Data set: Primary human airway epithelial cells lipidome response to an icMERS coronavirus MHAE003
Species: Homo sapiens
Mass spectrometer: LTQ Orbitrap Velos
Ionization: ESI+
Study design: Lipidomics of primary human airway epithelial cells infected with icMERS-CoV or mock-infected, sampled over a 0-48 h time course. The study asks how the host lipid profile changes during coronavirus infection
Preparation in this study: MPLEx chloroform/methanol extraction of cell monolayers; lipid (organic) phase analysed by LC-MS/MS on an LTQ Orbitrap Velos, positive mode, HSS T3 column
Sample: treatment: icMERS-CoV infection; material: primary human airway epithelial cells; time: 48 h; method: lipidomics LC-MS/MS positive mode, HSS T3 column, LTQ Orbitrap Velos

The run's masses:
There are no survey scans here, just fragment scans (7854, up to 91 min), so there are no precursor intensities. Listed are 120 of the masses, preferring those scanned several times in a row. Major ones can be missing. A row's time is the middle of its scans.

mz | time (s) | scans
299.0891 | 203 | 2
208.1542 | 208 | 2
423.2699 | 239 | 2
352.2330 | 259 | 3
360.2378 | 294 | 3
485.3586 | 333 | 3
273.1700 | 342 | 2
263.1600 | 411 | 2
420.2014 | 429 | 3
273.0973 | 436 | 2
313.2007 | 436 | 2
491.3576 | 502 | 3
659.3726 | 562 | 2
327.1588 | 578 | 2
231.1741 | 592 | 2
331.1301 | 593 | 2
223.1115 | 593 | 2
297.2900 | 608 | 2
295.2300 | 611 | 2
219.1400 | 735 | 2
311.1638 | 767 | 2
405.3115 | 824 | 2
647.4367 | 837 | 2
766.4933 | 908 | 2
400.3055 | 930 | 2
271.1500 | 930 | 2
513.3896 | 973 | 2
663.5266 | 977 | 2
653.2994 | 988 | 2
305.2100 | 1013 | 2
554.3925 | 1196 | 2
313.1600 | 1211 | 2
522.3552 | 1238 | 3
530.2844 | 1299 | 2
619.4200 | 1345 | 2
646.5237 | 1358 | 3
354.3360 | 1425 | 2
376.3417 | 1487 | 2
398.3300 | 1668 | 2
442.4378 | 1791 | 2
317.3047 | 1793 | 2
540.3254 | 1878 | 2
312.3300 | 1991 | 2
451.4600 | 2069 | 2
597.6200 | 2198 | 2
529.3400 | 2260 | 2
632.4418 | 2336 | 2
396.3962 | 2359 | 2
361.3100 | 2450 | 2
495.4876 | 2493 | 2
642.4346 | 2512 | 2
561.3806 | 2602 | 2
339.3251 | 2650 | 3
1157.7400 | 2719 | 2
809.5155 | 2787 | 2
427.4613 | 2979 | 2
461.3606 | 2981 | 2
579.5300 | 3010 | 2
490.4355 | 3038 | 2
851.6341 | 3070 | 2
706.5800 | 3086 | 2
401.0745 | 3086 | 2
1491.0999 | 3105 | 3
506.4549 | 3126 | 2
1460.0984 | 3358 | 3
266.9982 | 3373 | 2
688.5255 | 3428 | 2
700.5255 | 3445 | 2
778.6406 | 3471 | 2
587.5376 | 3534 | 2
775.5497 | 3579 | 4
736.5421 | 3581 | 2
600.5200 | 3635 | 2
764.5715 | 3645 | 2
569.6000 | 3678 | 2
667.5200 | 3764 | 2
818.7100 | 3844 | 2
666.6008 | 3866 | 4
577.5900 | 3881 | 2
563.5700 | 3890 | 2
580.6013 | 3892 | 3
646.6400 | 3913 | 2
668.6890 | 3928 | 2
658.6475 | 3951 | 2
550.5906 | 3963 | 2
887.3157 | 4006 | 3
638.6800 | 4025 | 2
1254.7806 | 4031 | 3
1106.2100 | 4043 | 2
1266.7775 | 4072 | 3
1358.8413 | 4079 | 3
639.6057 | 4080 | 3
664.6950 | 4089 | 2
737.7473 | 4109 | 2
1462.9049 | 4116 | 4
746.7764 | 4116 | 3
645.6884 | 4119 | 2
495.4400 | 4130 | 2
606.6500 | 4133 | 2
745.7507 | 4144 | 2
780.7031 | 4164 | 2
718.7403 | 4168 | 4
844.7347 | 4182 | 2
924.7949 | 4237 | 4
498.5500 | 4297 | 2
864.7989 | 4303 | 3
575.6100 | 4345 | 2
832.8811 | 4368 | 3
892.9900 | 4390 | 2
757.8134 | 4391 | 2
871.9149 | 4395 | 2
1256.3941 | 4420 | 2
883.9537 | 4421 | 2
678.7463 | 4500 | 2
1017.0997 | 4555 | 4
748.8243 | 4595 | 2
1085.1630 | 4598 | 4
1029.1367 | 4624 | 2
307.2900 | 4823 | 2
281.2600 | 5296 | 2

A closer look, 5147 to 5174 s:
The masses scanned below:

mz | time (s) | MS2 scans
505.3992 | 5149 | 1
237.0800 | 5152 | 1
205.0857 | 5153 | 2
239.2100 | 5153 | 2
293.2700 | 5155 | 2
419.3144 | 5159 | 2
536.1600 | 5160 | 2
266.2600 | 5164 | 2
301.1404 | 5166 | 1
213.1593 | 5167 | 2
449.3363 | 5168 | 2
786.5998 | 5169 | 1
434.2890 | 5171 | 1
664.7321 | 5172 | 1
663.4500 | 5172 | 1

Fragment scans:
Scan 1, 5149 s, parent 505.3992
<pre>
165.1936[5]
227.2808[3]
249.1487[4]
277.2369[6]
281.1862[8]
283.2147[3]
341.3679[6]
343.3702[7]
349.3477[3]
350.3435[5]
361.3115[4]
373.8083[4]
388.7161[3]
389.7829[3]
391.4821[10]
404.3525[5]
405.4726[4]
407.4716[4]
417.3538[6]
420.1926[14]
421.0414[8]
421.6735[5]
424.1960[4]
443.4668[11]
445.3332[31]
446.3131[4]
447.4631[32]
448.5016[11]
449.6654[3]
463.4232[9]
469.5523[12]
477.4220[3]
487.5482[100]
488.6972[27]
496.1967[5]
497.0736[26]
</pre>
Tentative composition C30H53N2O4+. A better scan would help confirm this. Much of the strong signal is not assigned to this ion.

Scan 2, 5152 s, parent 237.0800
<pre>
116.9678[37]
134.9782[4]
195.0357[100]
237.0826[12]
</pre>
Reads as inorganic or metal-containing ion.

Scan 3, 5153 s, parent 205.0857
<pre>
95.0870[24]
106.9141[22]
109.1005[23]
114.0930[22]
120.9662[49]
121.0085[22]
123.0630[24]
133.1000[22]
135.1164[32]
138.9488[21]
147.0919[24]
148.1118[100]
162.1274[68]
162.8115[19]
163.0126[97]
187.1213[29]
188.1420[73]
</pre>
Unassigned.

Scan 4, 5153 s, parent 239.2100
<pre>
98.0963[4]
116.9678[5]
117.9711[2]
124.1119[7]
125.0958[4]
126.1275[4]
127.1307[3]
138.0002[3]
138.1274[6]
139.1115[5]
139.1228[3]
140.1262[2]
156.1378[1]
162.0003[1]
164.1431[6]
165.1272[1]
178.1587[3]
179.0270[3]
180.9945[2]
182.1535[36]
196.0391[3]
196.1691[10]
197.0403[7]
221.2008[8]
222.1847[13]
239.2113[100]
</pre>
Ion C14H27N2O+, likely [M+H]+ of C14H26N2O; structure open.
Fragment ions: 239.2113: C14H27N2O+ precursor; 222.1847: C14H24NO+ (NH3 lost); 221.2008: C14H25N2+ (H2O lost); 196.1691: C12H22NO+ (C2H5N lost); 182.1535: C11H20NO+ (C3H7N lost); 178.1587: C12H20N+ (C2H7NO lost); 164.1431: C11H18N+ (C3H9NO lost); 139.1228: C8H15N2+; 139.1115: C9H15O+; 138.1274: C9H16N+; 126.1275: C8H16N+; 125.0958: C8H13O+; 124.1119: C8H14N+; 98.0963: C6H12N+

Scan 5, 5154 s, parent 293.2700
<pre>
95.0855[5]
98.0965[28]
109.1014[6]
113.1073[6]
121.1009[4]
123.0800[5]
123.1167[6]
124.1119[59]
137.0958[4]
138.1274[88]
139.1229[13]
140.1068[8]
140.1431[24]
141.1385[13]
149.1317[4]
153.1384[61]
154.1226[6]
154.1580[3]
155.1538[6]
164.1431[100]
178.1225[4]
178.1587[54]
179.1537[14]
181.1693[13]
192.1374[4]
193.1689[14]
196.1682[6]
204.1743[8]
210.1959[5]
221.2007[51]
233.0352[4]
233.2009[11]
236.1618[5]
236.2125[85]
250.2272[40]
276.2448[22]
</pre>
Mass differences fit NH3 to 276.2448. Ranked ion formulas (unconfirmed): C17H33N4+, score 0.78. Top candidate: [M+H]+ of C17H32N4. Assuming C17H33N4+: fragment formulas: 250.2272 C15H28N3+, 236.2125 C14H26N3+, 233.2009 C15H25N2+, 221.2007 C14H25N2+, 210.1959 C12H24N3+, 204.1743 C14H22N+, 193.1689 C12H21N2+, 181.1693 C11H21N2+, 179.1537 C11H19N2+, 178.1587 C12H20N+, 164.1431 C11H18N+, 155.1538 C9H19N2+, 153.1384 C9H17N2+, 141.1385 C8H17N2+, 140.1431 C9H18N+, 139.1229 C8H15N2+, 138.1274 C9H16N+, 124.1119 C8H14N+, 123.1167 C9H15+, 121.1009 C9H13+, 113.1073 C6H13N2+, 109.1014 C8H13+, 98.0965 C6H12N+, 95.0855 C7H11+.

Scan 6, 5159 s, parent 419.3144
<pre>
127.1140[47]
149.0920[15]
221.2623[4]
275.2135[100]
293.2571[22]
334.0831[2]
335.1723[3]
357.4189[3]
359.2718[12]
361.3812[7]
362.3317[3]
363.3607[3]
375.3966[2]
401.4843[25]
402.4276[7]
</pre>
Tentative composition C26H43O4+. A better scan would help confirm this. Much of the strong signal is not assigned to this ion.

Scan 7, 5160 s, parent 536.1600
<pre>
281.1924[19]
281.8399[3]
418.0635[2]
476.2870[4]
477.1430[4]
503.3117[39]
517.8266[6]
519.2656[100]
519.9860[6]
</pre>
Reads as siloxane background ion. A better scan would help confirm this.

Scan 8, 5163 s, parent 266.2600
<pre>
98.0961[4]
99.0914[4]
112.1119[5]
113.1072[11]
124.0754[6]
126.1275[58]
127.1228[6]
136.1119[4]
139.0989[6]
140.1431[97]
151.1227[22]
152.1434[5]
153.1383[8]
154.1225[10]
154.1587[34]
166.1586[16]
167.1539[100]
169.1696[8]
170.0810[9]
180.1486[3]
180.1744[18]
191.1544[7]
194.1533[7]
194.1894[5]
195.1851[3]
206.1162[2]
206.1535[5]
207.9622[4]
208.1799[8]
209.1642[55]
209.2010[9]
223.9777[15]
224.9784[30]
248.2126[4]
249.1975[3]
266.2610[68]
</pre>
Small ions: 169.1696 C10H21N2+, 167.1539 C10H19N2+, 166.1586 C11H20N+, 154.1587 C10H20N+, 153.1383 C9H17N2+, 151.1227 C9H15N2+, 140.1431 C9H18N+, 127.1228 C7H15N2+, 126.1275 C8H16N+, 113.1072 C6H13N2+.

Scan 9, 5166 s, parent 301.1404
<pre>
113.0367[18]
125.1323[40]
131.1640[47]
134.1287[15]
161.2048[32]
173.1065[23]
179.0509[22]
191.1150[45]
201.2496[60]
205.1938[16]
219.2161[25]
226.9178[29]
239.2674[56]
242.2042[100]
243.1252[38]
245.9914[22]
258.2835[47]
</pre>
Small ions: 173.1065 C11H13N2+, 134.1287 C5H16N3O+, 125.1323 C9H17+.

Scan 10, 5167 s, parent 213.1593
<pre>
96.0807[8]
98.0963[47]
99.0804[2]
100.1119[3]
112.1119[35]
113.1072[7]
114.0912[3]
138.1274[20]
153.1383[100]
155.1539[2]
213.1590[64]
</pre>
Ion C11H21N2O2+, likely [M+H]+ of C11H20N2O2; structure open.
Fragment ions: 213.1590: C11H21N2O2+ precursor; 153.1383: C9H17N2+ (C2H4O2 lost); 138.1274: C9H16N+ (C2H5NO2 lost); 113.1072: C6H13N2+; 112.1119: C7H14N+; 98.0963: C6H12N+; 96.0807: C6H10N+

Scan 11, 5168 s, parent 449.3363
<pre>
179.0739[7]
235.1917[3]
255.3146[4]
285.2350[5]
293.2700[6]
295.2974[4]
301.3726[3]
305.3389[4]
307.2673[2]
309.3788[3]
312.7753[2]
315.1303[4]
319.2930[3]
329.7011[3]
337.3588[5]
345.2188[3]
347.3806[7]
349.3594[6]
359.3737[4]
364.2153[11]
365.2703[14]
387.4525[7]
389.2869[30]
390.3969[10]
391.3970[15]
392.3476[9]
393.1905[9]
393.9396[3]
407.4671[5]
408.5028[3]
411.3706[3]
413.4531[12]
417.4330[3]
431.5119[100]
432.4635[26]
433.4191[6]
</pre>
Tentative composition C26H45N2O4+. A better scan would help confirm this. Much of the strong signal is not assigned to this ion.

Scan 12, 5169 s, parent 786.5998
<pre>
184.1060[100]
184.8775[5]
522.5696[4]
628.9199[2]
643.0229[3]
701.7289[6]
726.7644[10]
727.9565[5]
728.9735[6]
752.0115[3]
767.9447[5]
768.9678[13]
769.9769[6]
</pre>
Tentative composition C44H85NO8P+. A better scan would help confirm this. Much of the strong signal is not assigned to this ion.

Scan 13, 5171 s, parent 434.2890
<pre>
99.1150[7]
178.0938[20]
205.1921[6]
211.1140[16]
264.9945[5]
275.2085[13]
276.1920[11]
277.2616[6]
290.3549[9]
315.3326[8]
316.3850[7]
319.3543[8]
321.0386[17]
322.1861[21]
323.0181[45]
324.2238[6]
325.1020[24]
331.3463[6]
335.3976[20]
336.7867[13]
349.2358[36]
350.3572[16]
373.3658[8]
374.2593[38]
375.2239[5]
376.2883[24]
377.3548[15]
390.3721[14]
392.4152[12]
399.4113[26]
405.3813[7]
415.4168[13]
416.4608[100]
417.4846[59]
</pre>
Tentative composition C25H40NO5+. A better scan would help confirm this. Much of the strong signal is not assigned to this ion.

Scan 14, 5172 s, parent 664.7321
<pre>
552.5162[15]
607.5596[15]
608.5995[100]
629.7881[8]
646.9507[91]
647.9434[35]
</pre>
Reads as inorganic or metal-containing ion.

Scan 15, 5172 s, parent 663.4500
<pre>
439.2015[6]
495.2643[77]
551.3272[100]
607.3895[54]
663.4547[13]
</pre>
[M+H]+ of C42H63O4P, probably Tris(2,4-di-tert-butylphenyl)phosphate, CC(C)(C)c1ccc(OP(=O)(Oc2ccc(C(C)(C)C)cc2C(C)(C)C)Oc2ccc(C(C)(C)C)cc2C(C)(C)C)c(C(C)(C)C)c1.
Fragment ions: 663.4547: C42H64O4P+ precursor; 607.3895: C38H56O4P+ (C4H8 lost); 551.3272: C34H48O4P+; 495.2643: C30H40O4P+; 439.2015: C26H32O4P+
Candidates for C42H63O4P [M+H]+, with the chance of each: 80% Tris(2,4-di-tert-butylphenyl)phosphate, CC(C)(C)c1ccc(OP(=O)(Oc2ccc(C(C)(C)C)cc2C(C)(C)C)Oc2ccc(C(C)(C)C)cc2C(C)(C)C)c(C(C)(C)C)c1; 4% tris(3,5-ditert-butylphenyl) phosphate, CC(C)(C)c1cc(OP(=O)(Oc2cc(C(C)(C)C)cc(C(C)(C)C)c2)Oc2cc(C(C)(C)C)cc(C(C)(C)C)c2)cc(C(C)(C)C)c1; 16% other

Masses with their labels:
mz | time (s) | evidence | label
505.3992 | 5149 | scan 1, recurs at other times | tentatively C30H53N2O4+ (the spectrum may be mixed) (perhaps background, or a peak's tail)
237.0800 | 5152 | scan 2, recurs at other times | probably an inorganic or metal-containing ion (perhaps background, or a peak's tail)
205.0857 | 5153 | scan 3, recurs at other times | unknown (perhaps background, or a peak's tail)
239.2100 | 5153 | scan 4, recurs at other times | probably C14H26N2O [M+H]+ (perhaps background, or a peak's tail)
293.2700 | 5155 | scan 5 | unknown
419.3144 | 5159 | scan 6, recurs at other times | tentatively C26H43O4+ (the spectrum may be mixed) (perhaps background, or a peak's tail)
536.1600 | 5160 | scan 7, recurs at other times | probably a siloxane background ion (perhaps background, or a peak's tail)
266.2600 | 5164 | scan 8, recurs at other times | unknown (perhaps background, or a peak's tail)
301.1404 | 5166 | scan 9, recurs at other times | unknown (perhaps background, or a peak's tail)
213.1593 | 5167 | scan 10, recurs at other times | probably C11H20N2O2 [M+H]+ (perhaps background, or a peak's tail)
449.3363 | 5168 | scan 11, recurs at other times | tentatively C26H45N2O4+ (the spectrum may be mixed) (perhaps background, or a peak's tail)
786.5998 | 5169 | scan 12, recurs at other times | tentatively C44H85NO8P+ (the spectrum may be mixed) (perhaps background, or a peak's tail)
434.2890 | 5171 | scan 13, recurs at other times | tentatively C25H40NO5+ (the spectrum may be mixed) (perhaps background, or a peak's tail)
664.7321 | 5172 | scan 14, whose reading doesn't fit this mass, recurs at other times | unknown (perhaps background, or a peak's tail)
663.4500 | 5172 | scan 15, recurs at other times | likely Tris(2,4-di-tert-butylphenyl)phosphate, C42H63O4P [M+H]+, usually a lab contaminant (perhaps background, or a peak's tail)